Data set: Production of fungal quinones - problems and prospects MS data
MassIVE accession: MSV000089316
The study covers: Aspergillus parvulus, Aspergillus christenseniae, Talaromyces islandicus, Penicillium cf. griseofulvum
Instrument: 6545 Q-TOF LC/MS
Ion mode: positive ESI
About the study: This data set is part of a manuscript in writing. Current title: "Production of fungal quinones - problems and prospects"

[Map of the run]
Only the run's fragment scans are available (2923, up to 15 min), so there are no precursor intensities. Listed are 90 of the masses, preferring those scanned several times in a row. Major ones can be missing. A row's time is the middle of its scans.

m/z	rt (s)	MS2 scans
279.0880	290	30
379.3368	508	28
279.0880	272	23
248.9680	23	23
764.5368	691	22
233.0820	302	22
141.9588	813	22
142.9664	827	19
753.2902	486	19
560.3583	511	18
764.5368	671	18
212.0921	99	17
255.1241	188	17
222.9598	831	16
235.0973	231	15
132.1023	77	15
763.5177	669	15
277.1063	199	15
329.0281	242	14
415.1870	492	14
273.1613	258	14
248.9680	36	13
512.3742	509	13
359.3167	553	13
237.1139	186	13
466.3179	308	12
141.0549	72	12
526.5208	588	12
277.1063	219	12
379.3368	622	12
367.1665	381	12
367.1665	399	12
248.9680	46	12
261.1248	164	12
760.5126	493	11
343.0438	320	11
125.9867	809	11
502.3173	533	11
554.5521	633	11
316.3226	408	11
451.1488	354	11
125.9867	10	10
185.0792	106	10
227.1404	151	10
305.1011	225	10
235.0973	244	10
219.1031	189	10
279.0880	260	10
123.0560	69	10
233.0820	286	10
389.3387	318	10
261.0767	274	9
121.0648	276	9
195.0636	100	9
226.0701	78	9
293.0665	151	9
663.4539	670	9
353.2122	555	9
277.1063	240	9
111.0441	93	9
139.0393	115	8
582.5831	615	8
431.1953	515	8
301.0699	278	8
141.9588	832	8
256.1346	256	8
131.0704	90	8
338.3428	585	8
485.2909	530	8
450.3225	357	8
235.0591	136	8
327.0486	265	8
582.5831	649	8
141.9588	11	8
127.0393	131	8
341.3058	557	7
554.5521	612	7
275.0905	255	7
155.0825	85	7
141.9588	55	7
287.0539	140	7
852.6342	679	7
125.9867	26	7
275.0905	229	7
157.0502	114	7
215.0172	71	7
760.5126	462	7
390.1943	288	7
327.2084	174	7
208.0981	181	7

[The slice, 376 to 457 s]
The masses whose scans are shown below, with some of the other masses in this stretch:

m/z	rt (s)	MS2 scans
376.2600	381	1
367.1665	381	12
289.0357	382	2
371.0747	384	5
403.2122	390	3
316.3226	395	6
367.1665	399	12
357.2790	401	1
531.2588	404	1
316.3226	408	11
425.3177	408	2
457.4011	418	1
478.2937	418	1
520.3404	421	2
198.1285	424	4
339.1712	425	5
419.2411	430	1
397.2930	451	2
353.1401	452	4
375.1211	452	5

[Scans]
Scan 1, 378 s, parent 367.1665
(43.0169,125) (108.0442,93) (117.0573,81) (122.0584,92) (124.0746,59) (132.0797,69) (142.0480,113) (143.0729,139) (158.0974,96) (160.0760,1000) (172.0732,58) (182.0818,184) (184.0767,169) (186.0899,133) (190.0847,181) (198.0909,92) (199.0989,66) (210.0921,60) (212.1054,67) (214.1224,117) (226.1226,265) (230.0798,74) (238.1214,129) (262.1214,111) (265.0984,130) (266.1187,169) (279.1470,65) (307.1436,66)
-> C21H23N2O4+; most likely C21H22N2O4 as [M+H]+. No structure assigned. Confidence 0.92.
Peaks: 43.0169 C2H3O+; 108.0442 C6H6NO+; 124.0746 C7H10NO+; 132.0797 C9H10N+; 143.0729 C10H9N+•; 160.0760 C10H10NO+; 186.0899 C12H12NO+; 190.0847 C11H12NO2+; 198.0909 C13H12NO+; 212.1054 C14H14NO+; 214.1224 C14H16NO+; 226.1226 C15H16NO+; 230.0798 C13H12NO3+; 238.1214 C16H16NO+; 262.1214 C18H16NO+; 279.1470 C18H19N2O+; 307.1436 C19H19N2O2+
Chance of each structure for C21H22N2O4 [M+H]+: Speradine a, CC(=O)C1=C(O)C2C3C4C(=O)N(C)c5cccc(c54)CC3C(C)(C)N2C1=O (42%); none of these (58%)

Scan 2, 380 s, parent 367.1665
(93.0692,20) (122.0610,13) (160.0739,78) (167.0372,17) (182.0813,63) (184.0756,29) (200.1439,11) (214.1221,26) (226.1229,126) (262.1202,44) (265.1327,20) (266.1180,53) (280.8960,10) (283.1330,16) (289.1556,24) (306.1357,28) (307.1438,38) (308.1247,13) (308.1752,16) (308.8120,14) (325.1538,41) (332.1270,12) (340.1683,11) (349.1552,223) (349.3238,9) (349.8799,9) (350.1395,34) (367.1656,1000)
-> C21H23N2O4+; most likely C21H22N2O4 as [M+H]+. No structure assigned. Confidence 0.94.
Peaks: 93.0692 C7H9+; 182.0813 C9H12NO3+; 184.0756 C12H10NO+; 200.1439 C14H18N+; 214.1221 C14H16NO+; 226.1229 C15H16NO+; 262.1202 C18H16NO+; 265.1327 C17H17N2O+; 266.1180 C17H16NO2+; 283.1330 C18H19O3+; 306.1357 C19H18N2O2+•; 307.1438 C19H19N2O2+; 325.1538 C19H21N2O3+; 332.1270 C21H18NO3+; 349.1552 C21H21N2O3+; 350.1395 C21H20NO4+; 367.1656 precursor
Chance of each structure for C21H22N2O4 [M+H]+: Speradine a, CC(=O)C1=C(O)C2C3C4C(=O)N(C)c5cccc(c54)CC3C(C)(C)N2C1=O (39%); none of these (61%)

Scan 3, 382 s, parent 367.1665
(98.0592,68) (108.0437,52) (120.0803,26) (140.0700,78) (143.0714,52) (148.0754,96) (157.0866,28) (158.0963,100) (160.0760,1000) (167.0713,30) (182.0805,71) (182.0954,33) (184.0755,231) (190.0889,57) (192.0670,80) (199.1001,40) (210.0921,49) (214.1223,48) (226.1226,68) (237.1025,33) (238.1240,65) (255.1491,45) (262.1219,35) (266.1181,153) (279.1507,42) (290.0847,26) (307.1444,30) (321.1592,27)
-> C21H23N2O4+; most likely C21H22N2O4 as [M+H]+. No structure assigned. Confidence 0.94.
Peaks: 98.0592 C5H8NO+; 108.0437 C6H6NO+; 140.0700 C7H10NO2+; 148.0754 C9H10NO+; 158.0963 C11H12N+; 160.0760 C10H10NO+; 182.0805 C9H12NO3+; 184.0755 C12H10NO+; 214.1223 C14H16NO+; 226.1226 C15H16NO+; 255.1491 C16H19N2O+; 266.1181 C17H16NO2+
Chance of each structure for C21H22N2O4 [M+H]+: Speradine a, CC(=O)C1=C(O)C2C3C4C(=O)N(C)c5cccc(c54)CC3C(C)(C)N2C1=O (42%); none of these (58%)

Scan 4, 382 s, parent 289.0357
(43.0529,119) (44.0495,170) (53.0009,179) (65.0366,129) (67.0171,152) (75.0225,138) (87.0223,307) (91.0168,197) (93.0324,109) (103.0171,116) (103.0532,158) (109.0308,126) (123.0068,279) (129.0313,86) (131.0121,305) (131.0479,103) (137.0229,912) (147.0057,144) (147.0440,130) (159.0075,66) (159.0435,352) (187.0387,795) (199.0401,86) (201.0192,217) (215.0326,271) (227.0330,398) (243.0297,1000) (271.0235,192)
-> C14H9O7+; most likely C14H8O7 as [M+H]+. No structure assigned. Confidence 0.96.
Peaks: 67.0171 C4H3O+; 93.0324 C6H5O+; 137.0229 C7H5O3+; 159.0435 C10H7O2+; 187.0387 C11H7O3+; 215.0326 C12H7O4+; 227.0330 C13H7O4+
Chance of each structure for C14H8O7 [M+H]+: Cc1cc(=O)c2c(O)c3c(=O)oc(C(=O)O)cc3cc2o1 (in silico) (10%); O=C(O)c1c(O)c(O)cc2oc3cccc(O)c3c(=O)c12 (in silico) (3%); none of these (87%)

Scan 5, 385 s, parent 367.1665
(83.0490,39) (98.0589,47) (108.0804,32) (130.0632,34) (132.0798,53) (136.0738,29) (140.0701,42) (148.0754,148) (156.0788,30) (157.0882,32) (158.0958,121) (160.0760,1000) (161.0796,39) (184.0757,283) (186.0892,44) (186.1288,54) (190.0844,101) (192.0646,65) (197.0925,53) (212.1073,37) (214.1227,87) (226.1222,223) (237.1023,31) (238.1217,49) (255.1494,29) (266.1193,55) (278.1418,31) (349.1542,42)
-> C21H23N2O4+; most likely C21H22N2O4 as [M+H]+. No structure assigned. Confidence 0.93.
Peaks: 98.0589 C5H8NO+; 132.0798 C9H10N+; 140.0701 C7H10NO2+; 148.0754 C9H10NO+; 158.0958 C11H12N+; 160.0760 C10H10NO+; 184.0757 C12H10NO+; 190.0844 C11H12NO2+; 192.0646 C10H10NO3+; 197.0925 C9H13N2O3+; 214.1227 C14H16NO+; 226.1222 C15H16NO+; 238.1217 C16H16NO+; 349.1542 C21H21N2O3+
Chance of each structure for C21H22N2O4 [M+H]+: Speradine a, CC(=O)C1=C(O)C2C3C4C(=O)N(C)c5cccc(c54)CC3C(C)(C)N2C1=O (42%); none of these (58%)

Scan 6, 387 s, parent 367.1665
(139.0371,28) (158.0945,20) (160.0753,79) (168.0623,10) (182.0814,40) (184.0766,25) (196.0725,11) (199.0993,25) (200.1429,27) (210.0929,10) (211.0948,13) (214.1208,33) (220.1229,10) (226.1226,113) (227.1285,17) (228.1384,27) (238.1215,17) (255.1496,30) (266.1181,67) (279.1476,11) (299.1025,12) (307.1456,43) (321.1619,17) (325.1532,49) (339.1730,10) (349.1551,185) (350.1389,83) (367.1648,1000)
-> C21H23N2O4+; most likely C21H22N2O4 as [M+H]+. No structure assigned. Confidence 0.95. Class: Isoindoles and derivatives.
Peaks: 160.0753 C10H10NO+; 182.0814 C9H12NO3+; 199.0993 C13H13NO+•; 200.1429 C14H18N+; 211.0948 C11H15O4+; 214.1208 C14H16NO+; 226.1226 C15H16NO+; 228.1384 C15H18NO+; 238.1215 C16H16NO+; 255.1496 C16H19N2O+; 266.1181 C17H16NO2+; 279.1476 C18H19N2O+; 299.1025 C16H15N2O4+; 325.1532 C19H21N2O3+; 349.1551 C21H21N2O3+; 350.1389 C21H20NO4+; 367.1648 precursor
Chance of each structure for C21H22N2O4 [M+H]+: Speradine a, CC(=O)C1=C(O)C2C3C4C(=O)N(C)c5cccc(c54)CC3C(C)(C)N2C1=O (40%); none of these (60%)

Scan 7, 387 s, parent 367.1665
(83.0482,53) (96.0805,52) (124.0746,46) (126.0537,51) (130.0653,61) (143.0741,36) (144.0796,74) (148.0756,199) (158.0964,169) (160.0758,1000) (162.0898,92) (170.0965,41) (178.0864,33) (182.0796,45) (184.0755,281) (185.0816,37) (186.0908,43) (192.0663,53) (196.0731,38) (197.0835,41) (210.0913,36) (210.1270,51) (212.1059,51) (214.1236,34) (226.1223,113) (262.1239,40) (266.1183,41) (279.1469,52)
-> C21H23N2O4+; most likely C21H22N2O4 as [M+H]+. No structure assigned. Confidence 0.92.
Peaks: 83.0482 C5H7O+; 96.0805 C6H10N+; 124.0746 C7H10NO+; 126.0537 C6H8NO2+; 130.0653 C9H8N+; 144.0796 C10H10N+; 148.0756 C9H10NO+; 158.0964 C11H12N+; 160.0758 C10H10NO+; 162.0898 C10H12NO+; 170.0965 C12H12N+; 182.0796 C9H12NO3+; 184.0755 C12H10NO+; 186.0908 C12H12NO+; 210.1270 C15H16N+; 212.1059 C14H14NO+; 226.1223 C15H16NO+; 266.1183 C17H16NO2+; 279.1469 C18H19N2O+
Chance of each structure for C21H22N2O4 [M+H]+: Speradine a, CC(=O)C1=C(O)C2C3C4C(=O)N(C)c5cccc(c54)CC3C(C)(C)N2C1=O (42%); none of these (58%)

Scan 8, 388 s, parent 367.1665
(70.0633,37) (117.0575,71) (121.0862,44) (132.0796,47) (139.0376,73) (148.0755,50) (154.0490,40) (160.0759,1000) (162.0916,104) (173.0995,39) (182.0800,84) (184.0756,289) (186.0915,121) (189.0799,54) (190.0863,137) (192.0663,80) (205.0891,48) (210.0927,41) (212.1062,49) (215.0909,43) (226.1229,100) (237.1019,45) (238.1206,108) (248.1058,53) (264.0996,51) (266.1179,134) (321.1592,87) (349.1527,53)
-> C21H23N2O4+; most likely C21H22N2O4 as [M+H]+. No structure assigned. Confidence 0.89.
Peaks: 121.0862 C5H13O3+; 132.0796 C9H10N+; 139.0376 C7H7O3+; 148.0755 C9H10NO+; 154.0490 C7H8NO3+; 160.0759 C10H10NO+; 162.0916 C10H12NO+; 182.0800 C9H12NO3+; 184.0756 C12H10NO+; 186.0915 C12H12NO+; 190.0863 C11H12NO2+; 212.1062 C14H14NO+; 226.1229 C15H16NO+; 237.1019 C15H13N2O+; 238.1206 C16H16NO+; 248.1058 C17H14NO+; 264.0996 C17H14NO2+; 266.1179 C17H16NO2+; 321.1592 C20H21N2O2+; 349.1527 C21H21N2O3+
Chance of each structure for C21H22N2O4 [M+H]+: Speradine a, CC(=O)C1=C(O)C2C3C4C(=O)N(C)c5cccc(c54)CC3C(C)(C)N2C1=O (42%); none of these (58%)

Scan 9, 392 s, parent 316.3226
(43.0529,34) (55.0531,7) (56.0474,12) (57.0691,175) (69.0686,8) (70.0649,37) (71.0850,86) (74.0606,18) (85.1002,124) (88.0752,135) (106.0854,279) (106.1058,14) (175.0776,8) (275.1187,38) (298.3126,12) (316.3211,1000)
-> The ion is C19H42NO2+. Confidence 1.00.
Peaks: 57.0691 C4H9+; 71.0850 C5H11+; 85.1002 C6H13+; 316.3211 precursor

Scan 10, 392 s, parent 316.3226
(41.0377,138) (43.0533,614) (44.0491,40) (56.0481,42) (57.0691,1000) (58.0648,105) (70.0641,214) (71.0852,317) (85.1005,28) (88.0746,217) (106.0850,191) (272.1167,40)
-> C19H42NO2+; most likely C19H41NO2 as [M+H]+. No structure assigned. Confidence 0.93.
Peaks: 41.0377 C3H5+; 43.0533 C3H7+; 44.0491 C2H6N+; 57.0691 C4H9+; 58.0648 C3H8N+; 70.0641 C4H8N+; 71.0852 C5H11+; 88.0746 C4H10NO+; 106.0850 C4H12NO2+
Chance of each structure for C19H41NO2 [M+H]+: 2-[2-hydroxyethyl(pentadecyl)amino]ethanol, CCCCCCCCCCCCCCCN(CCO)CCO (44%); 2-[2-hydroxyethyl(13-methyltetradecyl)amino]ethanol, CC(C)CCCCCCCCCCCCN(CCO)CCO (4%); none of these (52%)

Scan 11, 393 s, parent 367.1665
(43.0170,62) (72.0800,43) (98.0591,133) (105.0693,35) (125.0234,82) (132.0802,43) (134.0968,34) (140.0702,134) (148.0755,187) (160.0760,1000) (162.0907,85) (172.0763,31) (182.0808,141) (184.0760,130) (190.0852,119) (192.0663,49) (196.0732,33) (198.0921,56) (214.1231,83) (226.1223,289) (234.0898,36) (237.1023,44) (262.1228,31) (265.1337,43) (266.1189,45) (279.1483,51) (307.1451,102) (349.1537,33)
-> C21H23N2O4+; most likely C21H22N2O4 as [M+H]+. No structure assigned. Confidence 0.93.
Peaks: 43.0170 C2H3O+; 72.0800 C4H10N+; 98.0591 C5H8NO+; 125.0234 C6H5O3+; 132.0802 C9H10N+; 140.0702 C7H10NO2+; 148.0755 C9H10NO+; 160.0760 C10H10NO+; 162.0907 C10H12NO+; 182.0808 C9H12NO3+; 184.0760 C12H10NO+; 190.0852 C11H12NO2+; 214.1231 C14H16NO+; 226.1223 C15H16NO+; 237.1023 C15H13N2O+; 265.1337 C17H17N2O+; 279.1483 C18H19N2O+
Chance of each structure for C21H22N2O4 [M+H]+: Speradine a, CC(=O)C1=C(O)C2C3C4C(=O)N(C)c5cccc(c54)CC3C(C)(C)N2C1=O (42%); none of these (58%)

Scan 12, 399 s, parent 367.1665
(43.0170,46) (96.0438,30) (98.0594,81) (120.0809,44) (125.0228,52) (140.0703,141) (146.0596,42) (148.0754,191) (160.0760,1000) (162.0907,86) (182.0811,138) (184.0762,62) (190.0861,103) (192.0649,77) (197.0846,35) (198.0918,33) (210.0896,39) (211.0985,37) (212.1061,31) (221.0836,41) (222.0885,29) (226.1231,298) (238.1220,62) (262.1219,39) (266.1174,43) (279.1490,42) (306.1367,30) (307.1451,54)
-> C21H23N2O4+; most likely C21H22N2O4 as [M+H]+. No structure assigned. Confidence 0.93.
Peaks: 43.0170 C2H3O+; 98.0594 C5H8NO+; 120.0809 C8H10N+; 125.0228 C6H5O3+; 140.0703 C7H10NO2+; 146.0596 C9H8NO+; 148.0754 C9H10NO+; 160.0760 C10H10NO+; 162.0907 C10H12NO+; 182.0811 C9H12NO3+; 184.0762 C12H10NO+; 190.0861 C11H12NO2+; 192.0649 C10H10NO3+; 226.1231 C15H16NO+; 238.1220 C16H16NO+; 266.1174 C17H16NO2+; 279.1490 C18H19N2O+
Chance of each structure for C21H22N2O4 [M+H]+: Speradine a, CC(=O)C1=C(O)C2C3C4C(=O)N(C)c5cccc(c54)CC3C(C)(C)N2C1=O (42%); none of these (58%)

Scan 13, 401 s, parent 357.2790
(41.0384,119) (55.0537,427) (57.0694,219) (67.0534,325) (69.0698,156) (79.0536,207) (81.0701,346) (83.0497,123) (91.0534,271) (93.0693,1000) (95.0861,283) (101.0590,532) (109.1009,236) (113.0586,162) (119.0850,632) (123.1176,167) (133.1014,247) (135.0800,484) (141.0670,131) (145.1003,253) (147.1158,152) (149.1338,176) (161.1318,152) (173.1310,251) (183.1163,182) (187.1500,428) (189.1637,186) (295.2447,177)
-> Best ion formula, uncertain: C24H37O2+. Confidence 0.80.
Peaks: 41.0384 C3H5+; 55.0537 C4H7+; 57.0694 C4H9+; 67.0534 C5H7+; 69.0698 C5H9+; 79.0536 C6H7+; 81.0701 C6H9+; 83.0497 C5H7O+; 91.0534 C7H7+; 93.0693 C7H9+; 95.0861 C7H11+; 101.0590 C5H9O2+; 109.1009 C8H13+; 113.0586 C6H9O2+; 119.0850 C9H11+; 133.1014 C10H13+; 135.0800 C9H11O+; 145.1003 C11H13+; 147.1158 C11H15+; 161.1318 C12H17+; 173.1310 C13H17+; 183.1163 C14H15+; 189.1637 C14H21+

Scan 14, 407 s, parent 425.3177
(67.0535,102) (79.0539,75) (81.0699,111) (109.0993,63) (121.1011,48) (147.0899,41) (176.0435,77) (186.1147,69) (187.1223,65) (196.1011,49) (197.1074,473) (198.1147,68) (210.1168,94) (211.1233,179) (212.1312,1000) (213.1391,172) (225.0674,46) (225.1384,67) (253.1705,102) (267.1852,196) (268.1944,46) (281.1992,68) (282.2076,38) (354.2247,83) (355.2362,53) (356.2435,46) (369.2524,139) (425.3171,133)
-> C27H41N2O2+; most likely C27H40N2O2 as [M+H]+. No structure assigned. Confidence 0.74.
Peaks: 67.0535 C5H7+; 79.0539 C6H7+; 81.0699 C6H9+; 121.1011 C9H13+; 187.1223 C12H15N2+; 197.1074 C13H13N2+; 211.1233 C14H15N2+; 212.1312 C14H16N2+•; 213.1391 C14H17N2+; 225.1384 C15H17N2+; 253.1705 C17H21N2+; 267.1852 C18H23N2+; 281.1992 C19H25N2+; 355.2362 C22H31N2O2+; 369.2524 C23H33N2O2+; 425.3171 precursor

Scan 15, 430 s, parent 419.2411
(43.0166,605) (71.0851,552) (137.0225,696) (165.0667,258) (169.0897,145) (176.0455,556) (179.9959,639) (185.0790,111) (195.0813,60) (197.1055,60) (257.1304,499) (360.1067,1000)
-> Small ions: 71.0851 C5H11+, 43.0166 C2H3O+.

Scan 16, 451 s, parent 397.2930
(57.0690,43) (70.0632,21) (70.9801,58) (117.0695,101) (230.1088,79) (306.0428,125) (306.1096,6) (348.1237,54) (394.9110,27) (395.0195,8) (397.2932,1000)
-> Small ions: 117.0695 C9H9+, 57.0690 C4H9+.

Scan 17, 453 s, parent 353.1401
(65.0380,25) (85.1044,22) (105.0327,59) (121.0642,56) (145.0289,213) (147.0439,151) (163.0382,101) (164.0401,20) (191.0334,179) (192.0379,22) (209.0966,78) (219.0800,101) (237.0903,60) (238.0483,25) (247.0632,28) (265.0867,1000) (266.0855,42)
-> C21H21O5+; most likely C21H20O5 as [M+H]+. No structure assigned.

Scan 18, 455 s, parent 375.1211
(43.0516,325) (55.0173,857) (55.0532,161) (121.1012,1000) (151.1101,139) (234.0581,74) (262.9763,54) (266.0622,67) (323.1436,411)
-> Elutes with scan 17, and the two masses fit one molecule, C21H20O5, as [M+H]+ there and [M+Na]+ here. So this ion is probably C21H20NaO5+.
Peaks: 55.0173 C3H3O+; 55.0532 C4H7+; 121.1012 C9H13+

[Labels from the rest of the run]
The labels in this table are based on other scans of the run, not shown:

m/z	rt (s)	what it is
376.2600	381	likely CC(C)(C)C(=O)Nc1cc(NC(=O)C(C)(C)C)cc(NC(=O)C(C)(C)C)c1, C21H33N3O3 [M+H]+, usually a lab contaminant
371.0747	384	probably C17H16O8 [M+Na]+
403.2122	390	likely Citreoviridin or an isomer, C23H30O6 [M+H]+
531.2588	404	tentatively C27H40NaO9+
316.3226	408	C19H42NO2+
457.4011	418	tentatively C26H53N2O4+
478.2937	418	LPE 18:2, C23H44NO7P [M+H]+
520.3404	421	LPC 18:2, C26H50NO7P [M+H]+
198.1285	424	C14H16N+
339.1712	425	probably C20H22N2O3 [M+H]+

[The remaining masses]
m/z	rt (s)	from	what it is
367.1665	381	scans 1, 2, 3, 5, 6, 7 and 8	probably C21H22N2O4 [M+H]+
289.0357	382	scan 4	probably C14H8O7 [M+H]+
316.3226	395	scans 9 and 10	probably C19H41NO2 [M+H]+
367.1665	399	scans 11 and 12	probably C21H22N2O4 [M+H]+
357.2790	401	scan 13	tentatively C24H37O2+
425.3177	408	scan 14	probably C27H40N2O2 [M+H]+
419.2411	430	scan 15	not assigned
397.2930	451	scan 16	not assigned
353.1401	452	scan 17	probably C21H20O5 [M+H]+
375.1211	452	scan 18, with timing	probably [M+Na]+ of the molecule that gives 353.1401 (C21H20O5)

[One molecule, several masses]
- At 452 s, 2 masses probably come from one molecule, C21H20O5: 353.1401 [M+H]+ and 375.1211 [M+Na]+.